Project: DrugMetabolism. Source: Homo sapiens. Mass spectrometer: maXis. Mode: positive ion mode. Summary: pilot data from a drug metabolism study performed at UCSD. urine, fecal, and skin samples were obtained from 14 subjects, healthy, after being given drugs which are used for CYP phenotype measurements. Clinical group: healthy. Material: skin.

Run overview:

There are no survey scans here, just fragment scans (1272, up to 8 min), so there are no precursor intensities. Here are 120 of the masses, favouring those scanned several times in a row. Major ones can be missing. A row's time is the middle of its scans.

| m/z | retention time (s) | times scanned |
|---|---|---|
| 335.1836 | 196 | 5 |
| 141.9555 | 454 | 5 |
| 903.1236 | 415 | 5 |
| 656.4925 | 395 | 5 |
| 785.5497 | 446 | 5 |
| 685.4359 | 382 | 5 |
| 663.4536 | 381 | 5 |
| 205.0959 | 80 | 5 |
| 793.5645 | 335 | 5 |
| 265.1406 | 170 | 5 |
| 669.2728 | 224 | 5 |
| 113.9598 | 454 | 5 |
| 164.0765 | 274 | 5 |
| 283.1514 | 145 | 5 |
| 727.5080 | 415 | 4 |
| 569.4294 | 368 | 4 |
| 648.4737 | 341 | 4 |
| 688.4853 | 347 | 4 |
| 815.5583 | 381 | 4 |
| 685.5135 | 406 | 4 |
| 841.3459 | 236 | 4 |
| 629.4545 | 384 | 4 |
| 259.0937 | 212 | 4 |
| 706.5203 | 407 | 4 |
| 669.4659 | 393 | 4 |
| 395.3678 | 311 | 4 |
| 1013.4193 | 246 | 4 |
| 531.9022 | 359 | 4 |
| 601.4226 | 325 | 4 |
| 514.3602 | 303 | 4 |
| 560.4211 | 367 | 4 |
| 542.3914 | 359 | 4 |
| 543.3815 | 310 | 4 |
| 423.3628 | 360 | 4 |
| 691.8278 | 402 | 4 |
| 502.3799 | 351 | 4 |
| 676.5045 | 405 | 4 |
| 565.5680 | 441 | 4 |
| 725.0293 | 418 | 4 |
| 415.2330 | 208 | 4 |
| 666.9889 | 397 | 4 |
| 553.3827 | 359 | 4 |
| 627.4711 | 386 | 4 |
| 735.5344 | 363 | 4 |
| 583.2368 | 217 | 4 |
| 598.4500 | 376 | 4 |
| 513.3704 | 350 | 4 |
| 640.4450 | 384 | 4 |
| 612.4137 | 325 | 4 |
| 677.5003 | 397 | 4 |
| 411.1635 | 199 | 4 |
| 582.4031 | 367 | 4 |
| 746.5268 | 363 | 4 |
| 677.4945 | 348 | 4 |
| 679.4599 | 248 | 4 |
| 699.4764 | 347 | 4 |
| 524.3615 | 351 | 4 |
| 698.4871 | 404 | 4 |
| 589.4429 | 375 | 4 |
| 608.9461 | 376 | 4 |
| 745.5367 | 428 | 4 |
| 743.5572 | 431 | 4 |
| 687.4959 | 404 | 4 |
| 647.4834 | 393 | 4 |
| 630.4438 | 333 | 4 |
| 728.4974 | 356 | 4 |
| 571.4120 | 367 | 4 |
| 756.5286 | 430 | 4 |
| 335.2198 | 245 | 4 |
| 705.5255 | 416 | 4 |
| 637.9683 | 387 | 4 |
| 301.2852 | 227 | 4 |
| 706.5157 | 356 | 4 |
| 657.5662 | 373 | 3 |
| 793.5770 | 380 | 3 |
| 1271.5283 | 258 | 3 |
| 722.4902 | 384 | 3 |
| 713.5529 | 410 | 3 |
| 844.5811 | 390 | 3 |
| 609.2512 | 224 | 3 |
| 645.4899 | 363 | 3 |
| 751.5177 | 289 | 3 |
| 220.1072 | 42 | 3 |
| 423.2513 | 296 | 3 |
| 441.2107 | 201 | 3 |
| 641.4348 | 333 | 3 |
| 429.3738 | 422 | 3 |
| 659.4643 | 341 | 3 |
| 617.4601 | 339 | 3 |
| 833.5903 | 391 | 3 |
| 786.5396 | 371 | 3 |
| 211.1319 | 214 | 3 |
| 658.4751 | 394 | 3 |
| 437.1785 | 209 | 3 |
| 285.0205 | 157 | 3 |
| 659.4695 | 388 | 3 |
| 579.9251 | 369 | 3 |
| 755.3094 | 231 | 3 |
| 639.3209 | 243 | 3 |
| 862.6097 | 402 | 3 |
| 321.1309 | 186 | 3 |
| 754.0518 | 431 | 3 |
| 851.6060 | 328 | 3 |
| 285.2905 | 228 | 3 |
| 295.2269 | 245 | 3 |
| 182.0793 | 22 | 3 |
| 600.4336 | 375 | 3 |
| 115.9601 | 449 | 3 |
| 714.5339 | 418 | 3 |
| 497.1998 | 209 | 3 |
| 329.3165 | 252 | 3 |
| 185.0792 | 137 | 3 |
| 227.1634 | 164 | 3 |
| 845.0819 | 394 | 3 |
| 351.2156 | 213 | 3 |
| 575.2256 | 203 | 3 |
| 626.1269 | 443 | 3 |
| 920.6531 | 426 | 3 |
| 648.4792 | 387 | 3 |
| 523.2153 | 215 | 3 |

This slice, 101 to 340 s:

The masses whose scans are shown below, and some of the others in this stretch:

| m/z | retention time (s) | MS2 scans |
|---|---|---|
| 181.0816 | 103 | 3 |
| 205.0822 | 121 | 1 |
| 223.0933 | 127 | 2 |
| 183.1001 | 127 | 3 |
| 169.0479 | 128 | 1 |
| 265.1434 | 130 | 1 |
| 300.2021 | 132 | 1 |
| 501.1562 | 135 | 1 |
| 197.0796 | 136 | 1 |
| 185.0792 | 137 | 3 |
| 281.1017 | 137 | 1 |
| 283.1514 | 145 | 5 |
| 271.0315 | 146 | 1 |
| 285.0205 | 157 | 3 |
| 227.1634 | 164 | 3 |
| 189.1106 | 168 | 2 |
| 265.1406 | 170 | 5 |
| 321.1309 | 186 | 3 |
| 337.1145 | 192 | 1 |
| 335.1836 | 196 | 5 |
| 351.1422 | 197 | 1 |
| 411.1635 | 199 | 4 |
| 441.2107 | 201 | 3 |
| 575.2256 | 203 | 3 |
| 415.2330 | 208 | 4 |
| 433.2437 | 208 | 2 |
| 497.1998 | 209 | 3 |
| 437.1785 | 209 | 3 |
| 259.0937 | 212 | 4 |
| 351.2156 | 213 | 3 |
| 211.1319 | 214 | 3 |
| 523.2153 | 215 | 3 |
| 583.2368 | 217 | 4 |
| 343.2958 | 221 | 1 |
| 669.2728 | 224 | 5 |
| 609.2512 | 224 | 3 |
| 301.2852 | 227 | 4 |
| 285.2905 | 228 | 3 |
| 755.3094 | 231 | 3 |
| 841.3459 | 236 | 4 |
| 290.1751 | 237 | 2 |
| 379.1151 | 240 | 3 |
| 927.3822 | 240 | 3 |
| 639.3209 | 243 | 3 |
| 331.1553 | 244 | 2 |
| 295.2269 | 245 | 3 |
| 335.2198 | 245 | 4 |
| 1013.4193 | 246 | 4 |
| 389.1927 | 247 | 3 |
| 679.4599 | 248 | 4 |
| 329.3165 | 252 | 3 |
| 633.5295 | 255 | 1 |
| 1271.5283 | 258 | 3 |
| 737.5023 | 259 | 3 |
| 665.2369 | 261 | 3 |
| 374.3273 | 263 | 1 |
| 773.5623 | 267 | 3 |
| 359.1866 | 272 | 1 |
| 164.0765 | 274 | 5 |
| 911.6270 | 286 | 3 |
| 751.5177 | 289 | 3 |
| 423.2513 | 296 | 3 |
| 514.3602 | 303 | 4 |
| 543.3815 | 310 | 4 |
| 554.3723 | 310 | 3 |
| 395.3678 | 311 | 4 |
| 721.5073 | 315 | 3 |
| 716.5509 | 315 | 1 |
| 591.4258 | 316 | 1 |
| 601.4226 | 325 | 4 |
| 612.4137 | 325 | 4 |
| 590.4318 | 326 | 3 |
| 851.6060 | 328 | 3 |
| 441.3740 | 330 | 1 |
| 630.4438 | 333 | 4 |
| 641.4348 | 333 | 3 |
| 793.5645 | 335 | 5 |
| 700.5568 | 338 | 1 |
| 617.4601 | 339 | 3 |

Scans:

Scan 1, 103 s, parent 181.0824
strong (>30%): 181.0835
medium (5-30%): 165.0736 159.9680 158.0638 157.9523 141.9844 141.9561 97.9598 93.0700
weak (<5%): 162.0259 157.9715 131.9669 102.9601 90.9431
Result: Reads as inorganic or metal-containing ion. This scan alone may not settle the call.

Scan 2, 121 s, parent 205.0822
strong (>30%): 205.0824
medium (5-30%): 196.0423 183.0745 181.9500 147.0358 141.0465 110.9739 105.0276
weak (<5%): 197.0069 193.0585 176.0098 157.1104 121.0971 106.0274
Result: Best ion formula, uncertain: C10H14NaO3+. This scan alone may not settle the call.

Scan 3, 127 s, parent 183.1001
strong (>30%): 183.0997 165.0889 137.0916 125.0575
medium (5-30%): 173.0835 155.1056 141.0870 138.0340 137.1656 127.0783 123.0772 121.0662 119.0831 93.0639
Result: Best ion formula, uncertain: C10H15O3+.

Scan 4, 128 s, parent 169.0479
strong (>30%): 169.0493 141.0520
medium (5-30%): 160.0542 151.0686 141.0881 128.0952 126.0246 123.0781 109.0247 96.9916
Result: Composition C8H9O4+; not identified further. This scan alone may not settle the call.

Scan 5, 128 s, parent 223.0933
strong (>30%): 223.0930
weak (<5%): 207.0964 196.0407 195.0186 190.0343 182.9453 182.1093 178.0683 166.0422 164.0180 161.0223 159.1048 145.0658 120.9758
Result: Best ion formula, uncertain: C10H16NaO4+. This scan alone may not settle the call.

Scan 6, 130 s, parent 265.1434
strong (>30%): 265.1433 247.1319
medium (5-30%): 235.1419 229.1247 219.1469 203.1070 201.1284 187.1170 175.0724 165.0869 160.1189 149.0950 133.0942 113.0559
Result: C15H21O4+; most likely C15H20O4 as [M+H]+. No structure assigned.

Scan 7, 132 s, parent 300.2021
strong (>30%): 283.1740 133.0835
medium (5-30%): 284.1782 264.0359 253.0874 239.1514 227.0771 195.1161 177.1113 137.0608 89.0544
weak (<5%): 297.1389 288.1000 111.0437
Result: Best ion formula, uncertain: C12H30NO7+. Another ion of the same compound would help confirm this. Some main peaks are unassigned, so the spectrum may be mixed.

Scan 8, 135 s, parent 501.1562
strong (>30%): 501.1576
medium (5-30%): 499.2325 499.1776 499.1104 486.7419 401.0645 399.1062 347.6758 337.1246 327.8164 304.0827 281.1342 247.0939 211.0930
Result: Best ion formula, uncertain: C20H30NaO13+. This scan alone may not settle the call.

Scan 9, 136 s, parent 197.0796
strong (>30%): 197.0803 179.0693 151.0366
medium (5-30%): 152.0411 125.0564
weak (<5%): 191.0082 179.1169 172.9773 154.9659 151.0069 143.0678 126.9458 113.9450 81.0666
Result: Tentatively beta-Hydroxypropiovanillone, COc1cc(C(=O)CCO)ccc1O (C10H12O4, [M+H]+). Class: Organooxygen compounds. This scan alone may not settle the call.
Assigned peaks: m/z 197.0803 C10H13O4+ (precursor); m/z 179.0693 C10H11O3+ (loss of H2O); m/z 151.0366 C8H7O3+ (loss of C2H6O)
Ranked candidates for C10H12O4 [M+H]+: beta-Hydroxypropiovanillone, COc1cc(C(=O)CCO)ccc1O 0.54; 3-hydroxy-1-(3-hydroxy-4-methoxyphenyl)propan-1-one, COc1ccc(C(=O)CCO)cc1O 0.03; not listed 0.43

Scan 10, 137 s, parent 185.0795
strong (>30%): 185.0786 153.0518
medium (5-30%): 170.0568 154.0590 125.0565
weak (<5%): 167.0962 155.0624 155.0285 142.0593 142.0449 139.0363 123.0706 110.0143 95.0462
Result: Composition C9H13O4+; not identified further. This scan alone may not settle the call.

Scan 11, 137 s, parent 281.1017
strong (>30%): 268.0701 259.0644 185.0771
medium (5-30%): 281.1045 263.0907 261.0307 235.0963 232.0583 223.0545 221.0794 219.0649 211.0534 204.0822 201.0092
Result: Best ion formula, uncertain: C14H17O6+. May be an in-source fragment. Some main peaks are unassigned, so the spectrum may be mixed.

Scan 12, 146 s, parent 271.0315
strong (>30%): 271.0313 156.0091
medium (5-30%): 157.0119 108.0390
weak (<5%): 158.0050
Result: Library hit: sulfamethizole; C9H10N4O2S2; [M+H]+; O=S(=O)(Nc1nnc(C)s1)c1ccc(N)cc1. Class: Benzenoids / Benzene and substituted derivatives.

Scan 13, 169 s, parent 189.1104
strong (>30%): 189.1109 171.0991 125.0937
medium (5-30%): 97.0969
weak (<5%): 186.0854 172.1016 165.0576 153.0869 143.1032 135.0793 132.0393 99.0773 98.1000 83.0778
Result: [M+H]+, C9H16O4, C(CCCCCC(=O)O)CC(=O)O, Azelaic acid [level 2] In shorthand, FA 9:1;O2. Compound class: Lipids and lipid-like molecules > Fatty Acyls.
Assigned peaks: m/z 189.1109 C9H17O4+ (precursor); m/z 171.0991 C9H15O3+ (loss of H2O); m/z 135.0793 C9H11O+ (loss of 3 H2O)

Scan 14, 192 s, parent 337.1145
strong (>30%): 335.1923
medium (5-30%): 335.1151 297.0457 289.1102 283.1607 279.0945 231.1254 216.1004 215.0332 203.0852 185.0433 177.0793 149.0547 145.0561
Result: Mass differences fit CH4S to 289.1102. No confident formula. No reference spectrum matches.

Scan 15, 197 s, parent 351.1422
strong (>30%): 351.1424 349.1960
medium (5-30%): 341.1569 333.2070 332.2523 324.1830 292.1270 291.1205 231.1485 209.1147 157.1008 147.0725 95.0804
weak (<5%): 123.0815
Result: Mass differences fit C2H4O2 to 291.1205. By mass alone: 157.1008 C12H13+, 123.0815 C8H11O+. No confident formula. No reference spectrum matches.

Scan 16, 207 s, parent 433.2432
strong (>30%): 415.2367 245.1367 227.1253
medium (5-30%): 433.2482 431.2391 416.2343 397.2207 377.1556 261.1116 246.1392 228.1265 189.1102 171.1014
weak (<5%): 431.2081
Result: Best ion formula, uncertain: C21H37O9+.
Assigned peaks: m/z 397.2207 C21H33O7+ (loss of 2 H2O); m/z 245.1367 C12H21O5+ (loss of C9H16O4); m/z 227.1253 C12H19O4+; m/z 189.1102 C9H17O4+; m/z 171.1014 C9H15O3+

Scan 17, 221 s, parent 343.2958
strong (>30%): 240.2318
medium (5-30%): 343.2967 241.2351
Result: Composition C19H39N2O3+; not identified further. Class: Carboxylic acids and derivatives.
Assigned peaks: m/z 343.2967 C19H39N2O3+ (precursor); m/z 240.2318 C15H30NO+ (loss of C4H9NO2)

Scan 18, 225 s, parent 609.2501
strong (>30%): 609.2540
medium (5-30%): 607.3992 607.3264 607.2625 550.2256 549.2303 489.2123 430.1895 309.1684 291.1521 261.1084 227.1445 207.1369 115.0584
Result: Composition C28H42NaO13+; not identified further. This scan alone may not settle the call.

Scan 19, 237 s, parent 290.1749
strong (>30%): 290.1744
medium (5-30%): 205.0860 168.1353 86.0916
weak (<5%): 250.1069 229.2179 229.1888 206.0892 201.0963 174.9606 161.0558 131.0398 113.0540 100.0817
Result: Composition C17H24NO3+; not identified further.

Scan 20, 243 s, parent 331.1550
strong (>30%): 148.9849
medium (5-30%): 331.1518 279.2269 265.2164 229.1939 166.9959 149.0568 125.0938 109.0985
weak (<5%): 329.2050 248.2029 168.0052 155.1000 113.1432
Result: Ranked ion formulas (unconfirmed): C14H28NaO5S+, score 0.10. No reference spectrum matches.

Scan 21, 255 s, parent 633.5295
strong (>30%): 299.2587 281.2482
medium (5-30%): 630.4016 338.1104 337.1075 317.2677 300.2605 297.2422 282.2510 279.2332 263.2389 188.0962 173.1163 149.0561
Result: Composition C36H73O8+; not identified further. Class: Fatty Acyls.
Assigned peaks: m/z 317.2677 C18H37O4+; m/z 299.2587 C18H35O3+; m/z 297.2422 C18H33O3+; m/z 281.2482 C18H33O2+; m/z 279.2332 C18H31O2+; m/z 173.1163 C9H17O3+

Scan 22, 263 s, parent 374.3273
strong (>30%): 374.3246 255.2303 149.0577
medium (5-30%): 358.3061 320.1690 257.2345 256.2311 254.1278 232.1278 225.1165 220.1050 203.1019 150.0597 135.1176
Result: Best ion formula, uncertain: C21H44NO4+. This scan alone may not settle the call.
Assigned peaks: m/z 374.3246 C21H44NO4+ (precursor); m/z 255.2303 C16H31O2+ (loss of C5H13NO2); m/z 135.1176 C10H15+

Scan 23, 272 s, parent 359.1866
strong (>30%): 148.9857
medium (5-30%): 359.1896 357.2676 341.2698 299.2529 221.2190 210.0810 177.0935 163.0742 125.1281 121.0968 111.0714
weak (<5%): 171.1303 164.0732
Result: Best ion formula, uncertain: C16H32NaO5S+. Another ion of the same compound would help confirm this.
Assigned peaks: m/z 177.0935 C8H17O2S+ (loss of C8H15NaO3); m/z 163.0742 C10H11O2+; m/z 148.9857 C2H6NaO4S+

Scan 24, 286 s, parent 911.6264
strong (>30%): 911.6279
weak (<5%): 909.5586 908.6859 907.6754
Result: Composition C45H92NaO16+; not identified further. Another ion of the same compound would help confirm this.

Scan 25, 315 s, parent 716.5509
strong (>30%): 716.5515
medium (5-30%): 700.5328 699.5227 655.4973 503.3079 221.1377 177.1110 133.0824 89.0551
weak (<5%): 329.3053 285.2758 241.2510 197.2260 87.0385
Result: C36H78NO12+; most likely C36H74O12 as [M+NH4]+. No structure assigned. Class: Organooxygen compounds.
Assigned peaks: m/z 716.5515 C36H78NO12+ (precursor); m/z 699.5227 C36H75O12+ (loss of NH3); m/z 655.4973 C34H71O11+ (loss of C2H7NO); m/z 503.3079 C22H47O12+; m/z 329.3053 C20H41O3+; m/z 285.2758 C18H37O2+; m/z 241.2510 C16H33O+; m/z 221.1377 C10H21O5+; m/z 197.2260 C14H29+; m/z 177.1110 C8H17O4+
Ranked candidates for C36H74O12 [M+NH4]+: CCCCCCCCCCCCCCOCCOCCOCCOCCOCCOCCOCCOCCOCCOCCOCCO 0.45; not listed 0.55

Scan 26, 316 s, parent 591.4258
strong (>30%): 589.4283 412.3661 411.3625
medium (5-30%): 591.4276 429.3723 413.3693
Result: C35H59O7+; most likely C35H58O7 as [M+H]+. No structure assigned.
Assigned peaks: m/z 591.4276 C35H59O7+ (precursor); m/z 429.3723 C29H49O2+ (loss of C6H10O5); m/z 411.3625 C29H47O+ (loss of C6H12O6)
Ranked candidates for C35H58O7 [M+H]+: CCC(CCC(C)C1CCC2C3C(=O)C=C4CC(OC5OC(CO)C(O)C(O)C5O)CCC4(C)C3CCC12C)C(C)C 0.47; not listed 0.53

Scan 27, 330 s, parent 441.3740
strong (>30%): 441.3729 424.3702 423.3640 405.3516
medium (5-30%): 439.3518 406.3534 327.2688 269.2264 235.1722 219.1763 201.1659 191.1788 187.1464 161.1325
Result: Composition C30H49O2+; not identified further.
Assigned peaks: m/z 441.3729 C30H49O2+ (precursor); m/z 423.3640 C30H47O+ (loss of H2O); m/z 405.3516 C30H45+ (loss of 2 H2O); m/z 327.2688 C23H35O+ (loss of C7H14O); m/z 269.2264 C20H29+ (loss of C10H20O2); m/z 191.1788 C14H23+; m/z 187.1464 C14H19+; m/z 161.1325 C12H17+

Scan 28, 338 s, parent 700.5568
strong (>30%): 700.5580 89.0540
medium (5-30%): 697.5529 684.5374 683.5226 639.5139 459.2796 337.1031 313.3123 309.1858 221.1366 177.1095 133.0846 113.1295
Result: Best ion formula, uncertain: C36H78NO11+.

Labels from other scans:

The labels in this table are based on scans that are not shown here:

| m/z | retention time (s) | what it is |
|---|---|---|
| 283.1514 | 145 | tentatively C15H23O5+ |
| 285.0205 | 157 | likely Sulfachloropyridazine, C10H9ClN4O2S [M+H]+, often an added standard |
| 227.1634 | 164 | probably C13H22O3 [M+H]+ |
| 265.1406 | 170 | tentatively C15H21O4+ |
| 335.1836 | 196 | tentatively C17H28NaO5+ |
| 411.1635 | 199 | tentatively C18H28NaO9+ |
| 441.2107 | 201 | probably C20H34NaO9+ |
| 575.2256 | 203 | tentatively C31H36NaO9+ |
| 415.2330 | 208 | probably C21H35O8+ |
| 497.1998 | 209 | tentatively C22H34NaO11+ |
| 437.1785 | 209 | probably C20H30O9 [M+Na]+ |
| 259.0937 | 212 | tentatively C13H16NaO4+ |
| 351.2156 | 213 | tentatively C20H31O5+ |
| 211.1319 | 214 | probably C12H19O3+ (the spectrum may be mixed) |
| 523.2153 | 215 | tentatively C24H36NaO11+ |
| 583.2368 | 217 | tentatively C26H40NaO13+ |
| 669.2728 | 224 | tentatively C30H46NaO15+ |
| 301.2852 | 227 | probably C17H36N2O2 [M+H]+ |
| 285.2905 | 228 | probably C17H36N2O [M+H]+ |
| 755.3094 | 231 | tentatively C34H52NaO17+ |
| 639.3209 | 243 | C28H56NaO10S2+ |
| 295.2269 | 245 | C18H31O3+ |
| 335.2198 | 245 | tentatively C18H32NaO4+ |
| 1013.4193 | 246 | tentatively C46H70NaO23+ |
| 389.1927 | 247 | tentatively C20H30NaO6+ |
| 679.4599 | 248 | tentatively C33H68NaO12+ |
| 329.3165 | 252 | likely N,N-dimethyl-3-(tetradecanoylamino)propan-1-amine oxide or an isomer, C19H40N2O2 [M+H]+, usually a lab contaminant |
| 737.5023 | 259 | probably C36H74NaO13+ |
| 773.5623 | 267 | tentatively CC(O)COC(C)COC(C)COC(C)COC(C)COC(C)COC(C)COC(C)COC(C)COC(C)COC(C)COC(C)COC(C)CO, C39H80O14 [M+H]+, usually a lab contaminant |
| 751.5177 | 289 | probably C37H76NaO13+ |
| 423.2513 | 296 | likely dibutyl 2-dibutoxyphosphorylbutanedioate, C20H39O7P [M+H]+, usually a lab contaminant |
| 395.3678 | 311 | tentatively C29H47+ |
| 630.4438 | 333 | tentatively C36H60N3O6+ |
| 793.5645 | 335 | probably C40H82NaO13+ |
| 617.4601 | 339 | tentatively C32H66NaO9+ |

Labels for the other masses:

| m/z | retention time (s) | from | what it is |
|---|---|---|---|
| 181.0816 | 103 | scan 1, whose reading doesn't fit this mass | unknown |
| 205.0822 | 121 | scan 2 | tentatively C10H14NaO3+ |
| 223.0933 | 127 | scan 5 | tentatively C10H16NaO4+ |
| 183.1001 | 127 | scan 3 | tentatively C10H15O3+ |
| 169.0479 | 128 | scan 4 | probably C8H9O4+ |
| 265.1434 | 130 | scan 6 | probably C15H20O4 [M+H]+ |
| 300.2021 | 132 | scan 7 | tentatively C12H30NO7+ (the spectrum may be mixed) |
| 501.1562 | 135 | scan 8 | tentatively C20H30NaO13+ |
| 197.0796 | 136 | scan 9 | tentatively beta-Hydroxypropiovanillone, C10H12O4 [M+H]+ |
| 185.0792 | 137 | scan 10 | probably C9H13O4+ |
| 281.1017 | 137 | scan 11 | tentatively C14H17O6+ (the spectrum may be mixed) |
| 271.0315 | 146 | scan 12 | putatively sulfamethizole, C9H10N4O2S2 [M+H]+, often an added standard |
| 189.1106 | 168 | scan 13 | putatively Azelaic acid, C9H16O4 [M+H]+ |
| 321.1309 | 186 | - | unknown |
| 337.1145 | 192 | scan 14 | unknown |
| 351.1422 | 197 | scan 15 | unknown |
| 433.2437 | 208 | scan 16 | tentatively C21H37O9+ |
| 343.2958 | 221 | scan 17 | C19H39N2O3+ |
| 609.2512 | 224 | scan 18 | probably C28H42NaO13+ |
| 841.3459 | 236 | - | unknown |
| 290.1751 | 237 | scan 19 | probably C17H24NO3+ |
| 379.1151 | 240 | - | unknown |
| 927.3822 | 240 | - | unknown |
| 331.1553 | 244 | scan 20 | unknown |
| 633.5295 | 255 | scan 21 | C36H73O8+ |
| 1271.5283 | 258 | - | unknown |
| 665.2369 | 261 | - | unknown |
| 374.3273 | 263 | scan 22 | tentatively C21H44NO4+ |
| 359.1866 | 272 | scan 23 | tentatively C16H32NaO5S+ |
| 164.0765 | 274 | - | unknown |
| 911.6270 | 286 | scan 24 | probably C45H92NaO16+ |
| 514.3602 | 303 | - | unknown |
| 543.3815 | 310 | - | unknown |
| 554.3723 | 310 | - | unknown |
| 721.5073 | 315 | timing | probably [M+Na]+ of the molecule that gives 716.5509 (C36H74O12) |
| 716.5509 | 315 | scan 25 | probably C36H74O12 [M+NH4]+ |
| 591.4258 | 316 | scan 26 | probably C35H58O7 [M+H]+ |
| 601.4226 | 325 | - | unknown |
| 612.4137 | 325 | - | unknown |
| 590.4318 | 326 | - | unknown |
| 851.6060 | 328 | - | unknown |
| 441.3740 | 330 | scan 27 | C30H49O2+ |
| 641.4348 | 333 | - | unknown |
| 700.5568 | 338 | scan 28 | tentatively C36H78NO11+ |

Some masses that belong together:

- At 315 s, 2 masses probably come from one molecule, C36H74O12: 716.5509 [M+NH4]+ and 721.5073 [M+Na]+.